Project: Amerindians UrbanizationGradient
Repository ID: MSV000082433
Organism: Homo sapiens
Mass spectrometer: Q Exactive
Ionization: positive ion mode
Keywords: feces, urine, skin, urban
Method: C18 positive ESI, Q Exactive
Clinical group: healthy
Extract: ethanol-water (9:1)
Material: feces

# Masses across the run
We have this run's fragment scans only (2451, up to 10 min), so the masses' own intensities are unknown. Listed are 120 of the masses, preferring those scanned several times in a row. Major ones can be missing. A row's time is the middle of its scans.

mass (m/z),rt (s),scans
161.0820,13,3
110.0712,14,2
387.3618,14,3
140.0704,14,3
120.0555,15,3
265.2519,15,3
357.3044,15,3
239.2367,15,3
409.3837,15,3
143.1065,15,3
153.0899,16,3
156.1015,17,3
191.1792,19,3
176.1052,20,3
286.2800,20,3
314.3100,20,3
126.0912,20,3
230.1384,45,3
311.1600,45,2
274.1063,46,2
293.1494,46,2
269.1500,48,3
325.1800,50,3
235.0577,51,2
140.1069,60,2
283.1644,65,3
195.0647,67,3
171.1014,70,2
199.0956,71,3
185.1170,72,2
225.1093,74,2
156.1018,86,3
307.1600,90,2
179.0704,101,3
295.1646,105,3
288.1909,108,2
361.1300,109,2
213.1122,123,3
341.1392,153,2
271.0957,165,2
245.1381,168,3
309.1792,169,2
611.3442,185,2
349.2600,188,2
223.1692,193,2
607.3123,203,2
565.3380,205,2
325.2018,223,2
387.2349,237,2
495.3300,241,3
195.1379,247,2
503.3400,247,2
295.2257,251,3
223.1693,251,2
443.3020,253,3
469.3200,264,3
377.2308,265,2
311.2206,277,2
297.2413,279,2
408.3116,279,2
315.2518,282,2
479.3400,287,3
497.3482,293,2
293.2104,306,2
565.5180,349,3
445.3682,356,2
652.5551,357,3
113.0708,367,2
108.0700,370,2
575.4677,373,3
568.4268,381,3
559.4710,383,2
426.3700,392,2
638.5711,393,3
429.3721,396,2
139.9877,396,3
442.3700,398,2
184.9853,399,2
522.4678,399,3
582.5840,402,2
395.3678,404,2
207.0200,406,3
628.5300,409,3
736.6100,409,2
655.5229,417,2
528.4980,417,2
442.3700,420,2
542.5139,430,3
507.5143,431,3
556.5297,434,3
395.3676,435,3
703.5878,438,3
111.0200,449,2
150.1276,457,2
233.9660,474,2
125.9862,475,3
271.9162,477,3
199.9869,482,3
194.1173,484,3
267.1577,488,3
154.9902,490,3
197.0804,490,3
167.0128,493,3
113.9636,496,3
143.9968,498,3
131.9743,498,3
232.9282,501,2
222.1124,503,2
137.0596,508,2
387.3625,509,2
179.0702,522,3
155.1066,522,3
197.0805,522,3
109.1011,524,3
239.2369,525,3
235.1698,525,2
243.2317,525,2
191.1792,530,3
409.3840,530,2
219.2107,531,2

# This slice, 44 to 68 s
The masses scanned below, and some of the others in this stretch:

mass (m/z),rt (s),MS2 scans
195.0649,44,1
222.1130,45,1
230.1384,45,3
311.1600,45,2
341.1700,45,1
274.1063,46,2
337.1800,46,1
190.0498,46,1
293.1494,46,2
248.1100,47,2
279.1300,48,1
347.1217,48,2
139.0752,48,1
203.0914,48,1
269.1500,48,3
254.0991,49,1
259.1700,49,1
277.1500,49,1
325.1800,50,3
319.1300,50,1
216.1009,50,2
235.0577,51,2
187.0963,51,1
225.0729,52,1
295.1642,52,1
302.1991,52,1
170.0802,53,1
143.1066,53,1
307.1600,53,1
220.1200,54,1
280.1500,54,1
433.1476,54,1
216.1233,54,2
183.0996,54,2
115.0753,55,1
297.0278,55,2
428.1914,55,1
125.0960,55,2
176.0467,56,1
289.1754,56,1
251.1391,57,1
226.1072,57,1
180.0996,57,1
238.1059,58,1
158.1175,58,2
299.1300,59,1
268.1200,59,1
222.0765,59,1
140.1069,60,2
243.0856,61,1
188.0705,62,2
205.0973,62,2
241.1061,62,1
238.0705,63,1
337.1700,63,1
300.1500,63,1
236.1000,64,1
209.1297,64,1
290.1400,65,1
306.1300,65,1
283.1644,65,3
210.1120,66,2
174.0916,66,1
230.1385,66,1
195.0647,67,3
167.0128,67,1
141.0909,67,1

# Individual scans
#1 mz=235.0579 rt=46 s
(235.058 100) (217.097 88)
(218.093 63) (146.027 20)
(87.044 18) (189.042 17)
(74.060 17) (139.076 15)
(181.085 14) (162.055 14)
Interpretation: Best ion formula, uncertain: C10H12NaO5+. This scan alone may not settle the call.

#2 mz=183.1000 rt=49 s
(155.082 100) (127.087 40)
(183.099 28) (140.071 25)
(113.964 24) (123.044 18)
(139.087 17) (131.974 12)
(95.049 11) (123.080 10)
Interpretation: Ion C10H15O3+, likely [M+H]+ of C10H14O3; structure open. Some main peaks are unassigned, so the spectrum may be mixed.

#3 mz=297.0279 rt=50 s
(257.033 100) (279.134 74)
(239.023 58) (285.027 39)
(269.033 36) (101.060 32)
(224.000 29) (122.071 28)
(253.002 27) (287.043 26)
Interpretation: Mass differences fit CO to 269.033.

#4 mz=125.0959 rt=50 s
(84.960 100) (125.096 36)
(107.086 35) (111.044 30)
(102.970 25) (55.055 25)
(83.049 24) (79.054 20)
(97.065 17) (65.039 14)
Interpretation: Ion C8H13O+, likely [M+H]+ of C8H12O; structure open.

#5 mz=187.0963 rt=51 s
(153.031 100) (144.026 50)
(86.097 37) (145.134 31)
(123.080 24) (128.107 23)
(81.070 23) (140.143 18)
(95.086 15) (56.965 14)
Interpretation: Mass differences fit CH2O2 + H2O to 123.080. Small ions: 95.086 C7H11+, 81.070 C6H9+.

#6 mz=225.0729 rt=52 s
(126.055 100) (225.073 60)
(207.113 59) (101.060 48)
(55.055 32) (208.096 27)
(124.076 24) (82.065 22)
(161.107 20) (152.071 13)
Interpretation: Best ion formula, uncertain: C9H14NaO5+. This ion alone may not settle the call. Some main peaks are unassigned, so the spectrum may be mixed.

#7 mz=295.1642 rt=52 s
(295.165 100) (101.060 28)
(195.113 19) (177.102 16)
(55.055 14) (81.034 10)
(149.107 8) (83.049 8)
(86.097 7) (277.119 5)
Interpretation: Best ion formula, uncertain: C15H23N2O4+.
Annotated peaks: 295.165 precursor | 195.113 C10H15N2O2+ | 177.102 C10H13N2O+ | 149.107 C9H13N2+ | 101.060 C5H9O2+ | 86.097 C5H12N+ | 83.049 C5H7O+ | 81.034 C5H5O+ | 55.055 C4H7+

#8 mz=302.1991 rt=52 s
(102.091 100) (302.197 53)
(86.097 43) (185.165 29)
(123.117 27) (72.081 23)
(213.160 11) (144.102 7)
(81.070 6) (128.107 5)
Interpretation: Small ions: 123.117 C9H15+, 86.097 C5H12N+, 81.070 C6H9+, 72.081 C4H10N+. Commonly read as 86.097 (leucine or isoleucine immonium), though other structures fit. Candidate ion formulas, none certain: C14H29N3O2P+ 0.16.

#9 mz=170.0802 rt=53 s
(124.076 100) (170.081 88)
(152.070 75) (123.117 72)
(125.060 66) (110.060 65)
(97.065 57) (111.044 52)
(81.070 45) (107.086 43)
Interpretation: The ion is C8H12NO3+.
Annotated peaks: 170.081 precursor | 152.070 C8H10NO2+ | 125.060 C7H9O2+ | 124.076 C7H10NO+ | 111.044 C6H7O2+ | 110.060 C6H8NO+ | 97.065 C6H9O+ | 81.070 C6H9+

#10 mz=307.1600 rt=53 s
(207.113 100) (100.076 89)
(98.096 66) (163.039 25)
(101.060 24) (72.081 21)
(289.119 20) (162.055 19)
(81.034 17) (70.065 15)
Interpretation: Small ions: 98.096 C6H12N+, 72.081 C4H10N+, 70.065 C4H8N+. Commonly read as 70.065 (proline immonium), though other structures fit.

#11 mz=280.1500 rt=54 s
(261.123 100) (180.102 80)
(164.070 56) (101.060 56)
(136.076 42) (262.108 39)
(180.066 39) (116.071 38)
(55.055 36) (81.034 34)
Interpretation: Small ions: 116.071 C5H10NO2+, 55.055 C4H7+.

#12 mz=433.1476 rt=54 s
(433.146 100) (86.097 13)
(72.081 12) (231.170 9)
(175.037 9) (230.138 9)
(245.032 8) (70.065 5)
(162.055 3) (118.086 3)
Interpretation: Small ions: 118.086 C5H12NO2+, 86.097 C5H12N+, 72.081 C4H10N+, 70.065 C4H8N+. Commonly read as 86.097 (leucine or isoleucine immonium), 70.065 (proline immonium), though other structures fit.

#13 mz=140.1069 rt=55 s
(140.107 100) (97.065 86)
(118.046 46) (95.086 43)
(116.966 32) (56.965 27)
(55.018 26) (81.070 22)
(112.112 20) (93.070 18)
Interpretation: The ion is C8H14NO+.
Annotated peaks: 140.107 precursor | 112.112 C7H14N+ | 97.065 C6H9O+ | 95.086 C7H11+ | 93.070 C7H9+ | 81.070 C6H9+ | 55.018 C3H3O+

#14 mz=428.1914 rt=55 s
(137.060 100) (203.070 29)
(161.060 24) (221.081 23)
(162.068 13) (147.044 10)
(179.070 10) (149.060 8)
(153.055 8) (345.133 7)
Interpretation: Ion C20H30NO9+, likely [M+NH4]+ of C20H26O9; structure open.
Ranked candidates for C20H26O9 [M+NH4]+: COc1cc(C(O)C(CO)Oc2ccc(C(O)C(O)CO)cc2OC)ccc1O 49% | not listed 51%
Annotated peaks: 345.133 C19H21O6+ | 221.081 C12H13O4+ | 203.070 C12H11O3+ | 179.070 C10H11O3+ | 162.068 C10H10O2+• | 161.060 C10H9O2+ | 153.055 C8H9O3+ | 149.060 C9H9O2+ | 147.044 C9H7O2+ | 137.060 C8H9O2+

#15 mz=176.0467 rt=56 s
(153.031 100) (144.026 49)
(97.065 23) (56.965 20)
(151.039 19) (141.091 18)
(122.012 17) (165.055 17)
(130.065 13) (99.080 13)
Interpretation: Unassigned.

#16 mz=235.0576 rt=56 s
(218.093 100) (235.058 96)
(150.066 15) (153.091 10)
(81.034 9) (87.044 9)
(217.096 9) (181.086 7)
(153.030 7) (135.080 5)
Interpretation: Best ion formula, uncertain: C10H12NaO5+. This scan alone may not settle the call.

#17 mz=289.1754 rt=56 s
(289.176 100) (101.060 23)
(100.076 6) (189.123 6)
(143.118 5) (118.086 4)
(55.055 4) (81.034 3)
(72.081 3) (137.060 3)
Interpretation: The ion is C13H25N2O5+.
Annotated peaks: 289.176 precursor | 189.123 C8H17N2O3+ | 143.118 C7H15N2O+ | 137.060 C8H9O2+ | 118.086 C5H12NO2+ | 101.060 C5H9O2+ | 100.076 C5H10NO+ | 81.034 C5H5O+ | 72.081 C4H10N+ | 55.055 C4H7+

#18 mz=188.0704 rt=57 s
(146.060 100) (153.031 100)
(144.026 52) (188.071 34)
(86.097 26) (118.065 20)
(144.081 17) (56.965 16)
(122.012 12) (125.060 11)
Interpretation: Best ion formula, uncertain: C11H10NO2+.

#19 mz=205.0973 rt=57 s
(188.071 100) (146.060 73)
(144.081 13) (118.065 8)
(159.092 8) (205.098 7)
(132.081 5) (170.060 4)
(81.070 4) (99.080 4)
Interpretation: Putatively Tryptophan (C11H12N2O2, [M+H]+): c1ccc2[nH]cc(CC(N)C(=O)O)c2c1 The isomer O=C(O)CNCc1c[nH]c2ccccc12 fits about as well.
Annotated peaks: 205.098 precursor | 188.071 C11H10NO2+ | 170.060 C11H8NO+ | 159.092 C10H11N2+ | 146.060 C9H8NO+ | 144.081 C10H10N+ | 132.081 C9H10N+ | 118.065 C8H8N+

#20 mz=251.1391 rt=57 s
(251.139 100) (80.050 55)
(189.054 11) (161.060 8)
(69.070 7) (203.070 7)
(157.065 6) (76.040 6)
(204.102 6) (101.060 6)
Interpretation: Best ion formula, uncertain: C13H19N2O3+.
Annotated peaks: 251.139 precursor | 204.102 C12H14NO2+ | 161.060 C10H9O2+ | 157.065 C11H9O+ | 101.060 C5H9O2+ | 80.050 C5H6N+ | 76.040 C2H6NO2+ | 69.070 C5H9+

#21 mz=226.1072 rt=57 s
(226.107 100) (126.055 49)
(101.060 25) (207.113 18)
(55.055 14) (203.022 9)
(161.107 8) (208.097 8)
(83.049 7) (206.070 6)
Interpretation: Ion C11H16NO4+, likely [M+H]+ of C11H15NO4; structure open.
Ranked candidates for C11H15NO4 [M+H]+: 5-(3-hydroxy-2-methyl-4-oxo-1-pyridinyl)pentanoic acid, Cc1c(O)c(=O)ccn1CCCCC(=O)O 32% | Cc1c(O)c(=O)ccn1C1CCC(CO)O1 4% | CC=C(C)C(=O)OCC1CN2C(=O)CC2O1 (in silico) 3% | not listed 61%
Annotated peaks: 226.107 precursor | 208.097 C11H14NO3+ | 126.055 C6H8NO2+ | 101.060 C5H9O2+ | 83.049 C5H7O+ | 55.055 C4H7+

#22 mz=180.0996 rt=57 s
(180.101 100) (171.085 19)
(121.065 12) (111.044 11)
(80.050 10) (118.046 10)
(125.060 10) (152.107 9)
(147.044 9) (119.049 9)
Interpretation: The ion is C8H15NNaO2+. This ion alone may not settle the call.

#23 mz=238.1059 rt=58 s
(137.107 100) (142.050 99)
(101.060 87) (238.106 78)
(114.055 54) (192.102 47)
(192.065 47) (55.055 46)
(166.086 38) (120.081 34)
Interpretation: Ion C12H16NO4+, likely [M+H]+ of C12H15NO4; structure open.
Annotated peaks: 238.106 precursor | 192.102 C11H14NO2+ | 192.065 C10H10NO3+ | 166.086 C9H12NO2+ | 142.050 C6H8NO3+ | 120.081 C8H10N+ | 114.055 C5H8NO2+ | 101.060 C5H9O2+ | 55.055 C4H7+

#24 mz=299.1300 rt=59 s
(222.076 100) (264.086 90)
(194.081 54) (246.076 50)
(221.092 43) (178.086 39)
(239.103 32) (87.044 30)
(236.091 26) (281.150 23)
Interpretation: Small ions: 87.044 C4H7O2+.

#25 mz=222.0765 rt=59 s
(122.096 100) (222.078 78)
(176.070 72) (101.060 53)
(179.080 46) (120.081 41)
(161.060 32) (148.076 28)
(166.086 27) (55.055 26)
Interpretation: Best ion formula, uncertain: C11H12NO4+.
Annotated peaks: 222.078 precursor | 176.070 C10H10NO2+ | 166.086 C9H12NO2+ | 161.060 C10H9O2+ | 148.076 C9H10NO+ | 122.096 C8H12N+ | 120.081 C8H10N+ | 101.060 C5H9O2+ | 55.055 C4H7+

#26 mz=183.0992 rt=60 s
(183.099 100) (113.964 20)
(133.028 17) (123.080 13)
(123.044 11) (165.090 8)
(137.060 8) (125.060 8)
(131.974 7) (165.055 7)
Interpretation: The ion is C6H11N6O+.

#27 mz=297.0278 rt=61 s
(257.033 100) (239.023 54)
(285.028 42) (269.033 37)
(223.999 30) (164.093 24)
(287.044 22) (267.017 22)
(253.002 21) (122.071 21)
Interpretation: Reads as metal adduct ion.

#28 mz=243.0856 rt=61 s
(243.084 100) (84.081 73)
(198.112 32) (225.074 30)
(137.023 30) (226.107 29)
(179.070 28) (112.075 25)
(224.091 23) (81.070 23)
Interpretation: Mass differences fit CH2O2 + H2O to 179.070. Small ions: 84.081 C5H10N+, 81.070 C6H9+. Commonly read as 84.081 (lysine or pipecolate immonium), though other structures fit.

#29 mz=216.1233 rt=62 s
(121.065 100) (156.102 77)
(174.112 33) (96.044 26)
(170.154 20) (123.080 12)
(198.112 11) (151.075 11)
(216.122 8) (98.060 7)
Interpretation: Ion C10H18NO4+, likely [M+H]+ of C10H17NO4; structure open.
Annotated peaks: 216.122 precursor | 198.112 C10H16NO3+ | 174.112 C8H16NO3+ | 156.102 C8H14NO2+ | 151.075 C9H11O2+ | 123.080 C8H11O+ | 121.065 C8H9O+ | 98.060 C5H8NO+ | 96.044 C5H6NO+

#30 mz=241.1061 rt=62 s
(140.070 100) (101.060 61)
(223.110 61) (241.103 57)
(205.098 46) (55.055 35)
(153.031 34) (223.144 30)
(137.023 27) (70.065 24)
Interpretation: Small ions: 70.065 C4H8N+, 55.055 C4H7+. Commonly read as 70.065 (proline immonium), though other structures fit.

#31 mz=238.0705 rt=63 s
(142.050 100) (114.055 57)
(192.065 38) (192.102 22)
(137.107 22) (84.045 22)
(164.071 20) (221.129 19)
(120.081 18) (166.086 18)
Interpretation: [M+H]+ of C11H11NO5; best candidate, uncertain: O=C(CN1C(=O)CCC1C(=O)O)c1ccco1.
Ranked candidates for C11H11NO5 [M+H]+: O=C(CN1C(=O)CCC1C(=O)O)c1ccco1 55% | not listed 45%
Annotated peaks: 192.065 C10H10NO3+ | 166.086 C9H12NO2+ | 164.071 C9H10NO2+ | 142.050 C6H8NO3+ | 120.081 C8H10N+ | 114.055 C5H8NO2+ | 84.045 C4H6NO+

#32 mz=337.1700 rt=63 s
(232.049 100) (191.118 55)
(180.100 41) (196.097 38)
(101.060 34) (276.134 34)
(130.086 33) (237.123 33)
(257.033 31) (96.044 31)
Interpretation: Unknown.

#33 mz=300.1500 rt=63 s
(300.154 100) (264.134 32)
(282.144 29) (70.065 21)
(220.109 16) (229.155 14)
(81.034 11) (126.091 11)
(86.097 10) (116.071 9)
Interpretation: Small ions: 86.097 C5H12N+, 70.065 C4H8N+. Commonly read as 86.097 (leucine or isoleucine immonium), 70.065 (proline immonium), though other structures fit.

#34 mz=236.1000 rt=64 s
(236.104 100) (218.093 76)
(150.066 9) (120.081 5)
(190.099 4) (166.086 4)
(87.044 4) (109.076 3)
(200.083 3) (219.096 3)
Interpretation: Best ion formula, uncertain: C11H14N3O3+.
Annotated peaks: 236.104 precursor | 218.093 C11H12N3O2+ | 190.099 C10H12N3O+ | 166.086 C9H12NO2+ | 150.066 C7H8N3O+ | 120.081 C8H10N+ | 109.076 C6H9N2+ | 87.044 C4H7O2+

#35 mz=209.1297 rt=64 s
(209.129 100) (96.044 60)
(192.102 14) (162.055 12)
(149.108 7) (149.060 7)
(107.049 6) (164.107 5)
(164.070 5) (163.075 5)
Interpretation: Best ion formula, uncertain: C11H17N2O2+. This scan alone may not settle the call.
Annotated peaks: 209.129 precursor | 192.102 C11H14NO2+ | 164.107 C10H14NO+ | 164.070 C9H10NO2+ | 163.075 C10H11O2+ | 149.108 C9H13N2+ | 149.060 C9H9O2+ | 107.049 C7H7O+ | 96.044 C5H6NO+

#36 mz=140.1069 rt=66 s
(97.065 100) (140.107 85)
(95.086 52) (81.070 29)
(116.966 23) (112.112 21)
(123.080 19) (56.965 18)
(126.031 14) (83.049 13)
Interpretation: The ion is C8H14NO+.
Annotated peaks: 140.107 precursor | 123.080 C8H11O+ | 112.112 C7H14N+ | 97.065 C6H9O+ | 95.086 C7H11+ | 83.049 C5H7O+ | 81.070 C6H9+

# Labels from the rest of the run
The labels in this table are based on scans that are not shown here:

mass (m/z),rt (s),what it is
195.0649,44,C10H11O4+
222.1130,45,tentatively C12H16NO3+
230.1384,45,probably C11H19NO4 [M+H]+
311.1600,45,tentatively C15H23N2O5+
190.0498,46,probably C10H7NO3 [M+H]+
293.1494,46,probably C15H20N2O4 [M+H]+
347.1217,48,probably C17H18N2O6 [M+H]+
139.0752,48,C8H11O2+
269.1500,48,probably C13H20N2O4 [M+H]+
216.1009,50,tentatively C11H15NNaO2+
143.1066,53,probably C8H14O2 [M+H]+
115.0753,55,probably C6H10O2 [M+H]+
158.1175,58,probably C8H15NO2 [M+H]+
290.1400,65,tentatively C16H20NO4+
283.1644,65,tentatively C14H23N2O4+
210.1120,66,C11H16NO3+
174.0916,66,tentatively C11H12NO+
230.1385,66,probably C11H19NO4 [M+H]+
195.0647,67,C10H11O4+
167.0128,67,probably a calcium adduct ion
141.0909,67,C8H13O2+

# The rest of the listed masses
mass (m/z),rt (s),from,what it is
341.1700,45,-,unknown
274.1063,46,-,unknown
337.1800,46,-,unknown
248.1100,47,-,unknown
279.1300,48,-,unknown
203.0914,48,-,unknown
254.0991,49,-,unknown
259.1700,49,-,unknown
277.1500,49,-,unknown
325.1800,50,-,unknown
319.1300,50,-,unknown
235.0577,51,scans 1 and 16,tentatively C10H12NaO5+
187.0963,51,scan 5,unknown
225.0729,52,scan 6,tentatively C9H14NaO5+ (the spectrum may be mixed)
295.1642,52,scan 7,tentatively C15H23N2O4+
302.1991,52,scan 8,unknown
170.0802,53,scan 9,C8H12NO3+
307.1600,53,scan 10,unknown
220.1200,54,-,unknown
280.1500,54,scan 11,unknown
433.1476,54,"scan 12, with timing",probably [M+Na]+ of the molecule that gives 428.1914 (C20H26O9)
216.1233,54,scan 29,probably C10H17NO4 [M+H]+
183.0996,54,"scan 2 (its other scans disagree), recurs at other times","probably C10H14O3 [M+H]+ (the spectrum may be mixed) (perhaps background, or a peak's tail)"
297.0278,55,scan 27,probably a metal adduct ion
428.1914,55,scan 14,probably C20H26O9 [M+NH4]+
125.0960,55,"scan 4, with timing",probably [M+H-H2O]+ of the molecule that gives 143.1066 (C8H14O2)
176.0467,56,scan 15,unknown
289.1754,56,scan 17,C13H25N2O5+
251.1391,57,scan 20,tentatively C13H19N2O3+
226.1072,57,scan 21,probably C11H15NO4 [M+H]+
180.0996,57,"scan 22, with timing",probably [M+Na]+ of the molecule that gives 158.1175 (C8H15NO2)
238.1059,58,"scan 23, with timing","probably C12H15NO4 [M+H]+, though it may just be [M+Na]+ of the molecule that gives 216.1233 (C10H17NO4)"
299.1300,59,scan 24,unknown
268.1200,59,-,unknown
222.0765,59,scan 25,tentatively C11H12NO4+
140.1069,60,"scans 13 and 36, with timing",probably [M+H-H2O]+ of the molecule that gives 158.1175 (C8H15NO2)
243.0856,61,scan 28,unknown
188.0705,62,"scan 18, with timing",probably [M+H-NH3]+ of the molecule that gives 205.0973 (putatively Tryptophan or an isomer)
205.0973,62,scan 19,"putatively Tryptophan or an isomer, C11H12N2O2 [M+H]+"
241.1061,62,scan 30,unknown
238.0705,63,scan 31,"tentatively O=C(CN1C(=O)CCC1C(=O)O)c1ccco1, C11H11NO5 [M+H]+"
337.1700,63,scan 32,unknown
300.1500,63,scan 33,unknown
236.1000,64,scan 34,tentatively C11H14N3O3+
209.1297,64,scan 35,tentatively C11H17N2O2+
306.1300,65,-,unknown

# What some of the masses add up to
- At 53 s, 2 masses probably come from one molecule, C8H14O2: 143.1066 [M+H]+ and 125.0960 [M+H-H2O]+.
- At 55 s, 2 masses probably come from one molecule, C20H26O9: 428.1914 [M+NH4]+ and 433.1476 [M+Na]+.
- At 58 s, 3 masses probably come from one molecule, C8H15NO2: 158.1175 [M+H]+, 180.0996 [M+Na]+ and 140.1069 [M+H-H2O]+.
- At 62 s, 2 masses probably come from one molecule, putatively Tryptophan or an isomer (C11H12N2O2): 205.0973 [M+H]+ and 188.0705 [M+H-NH3]+.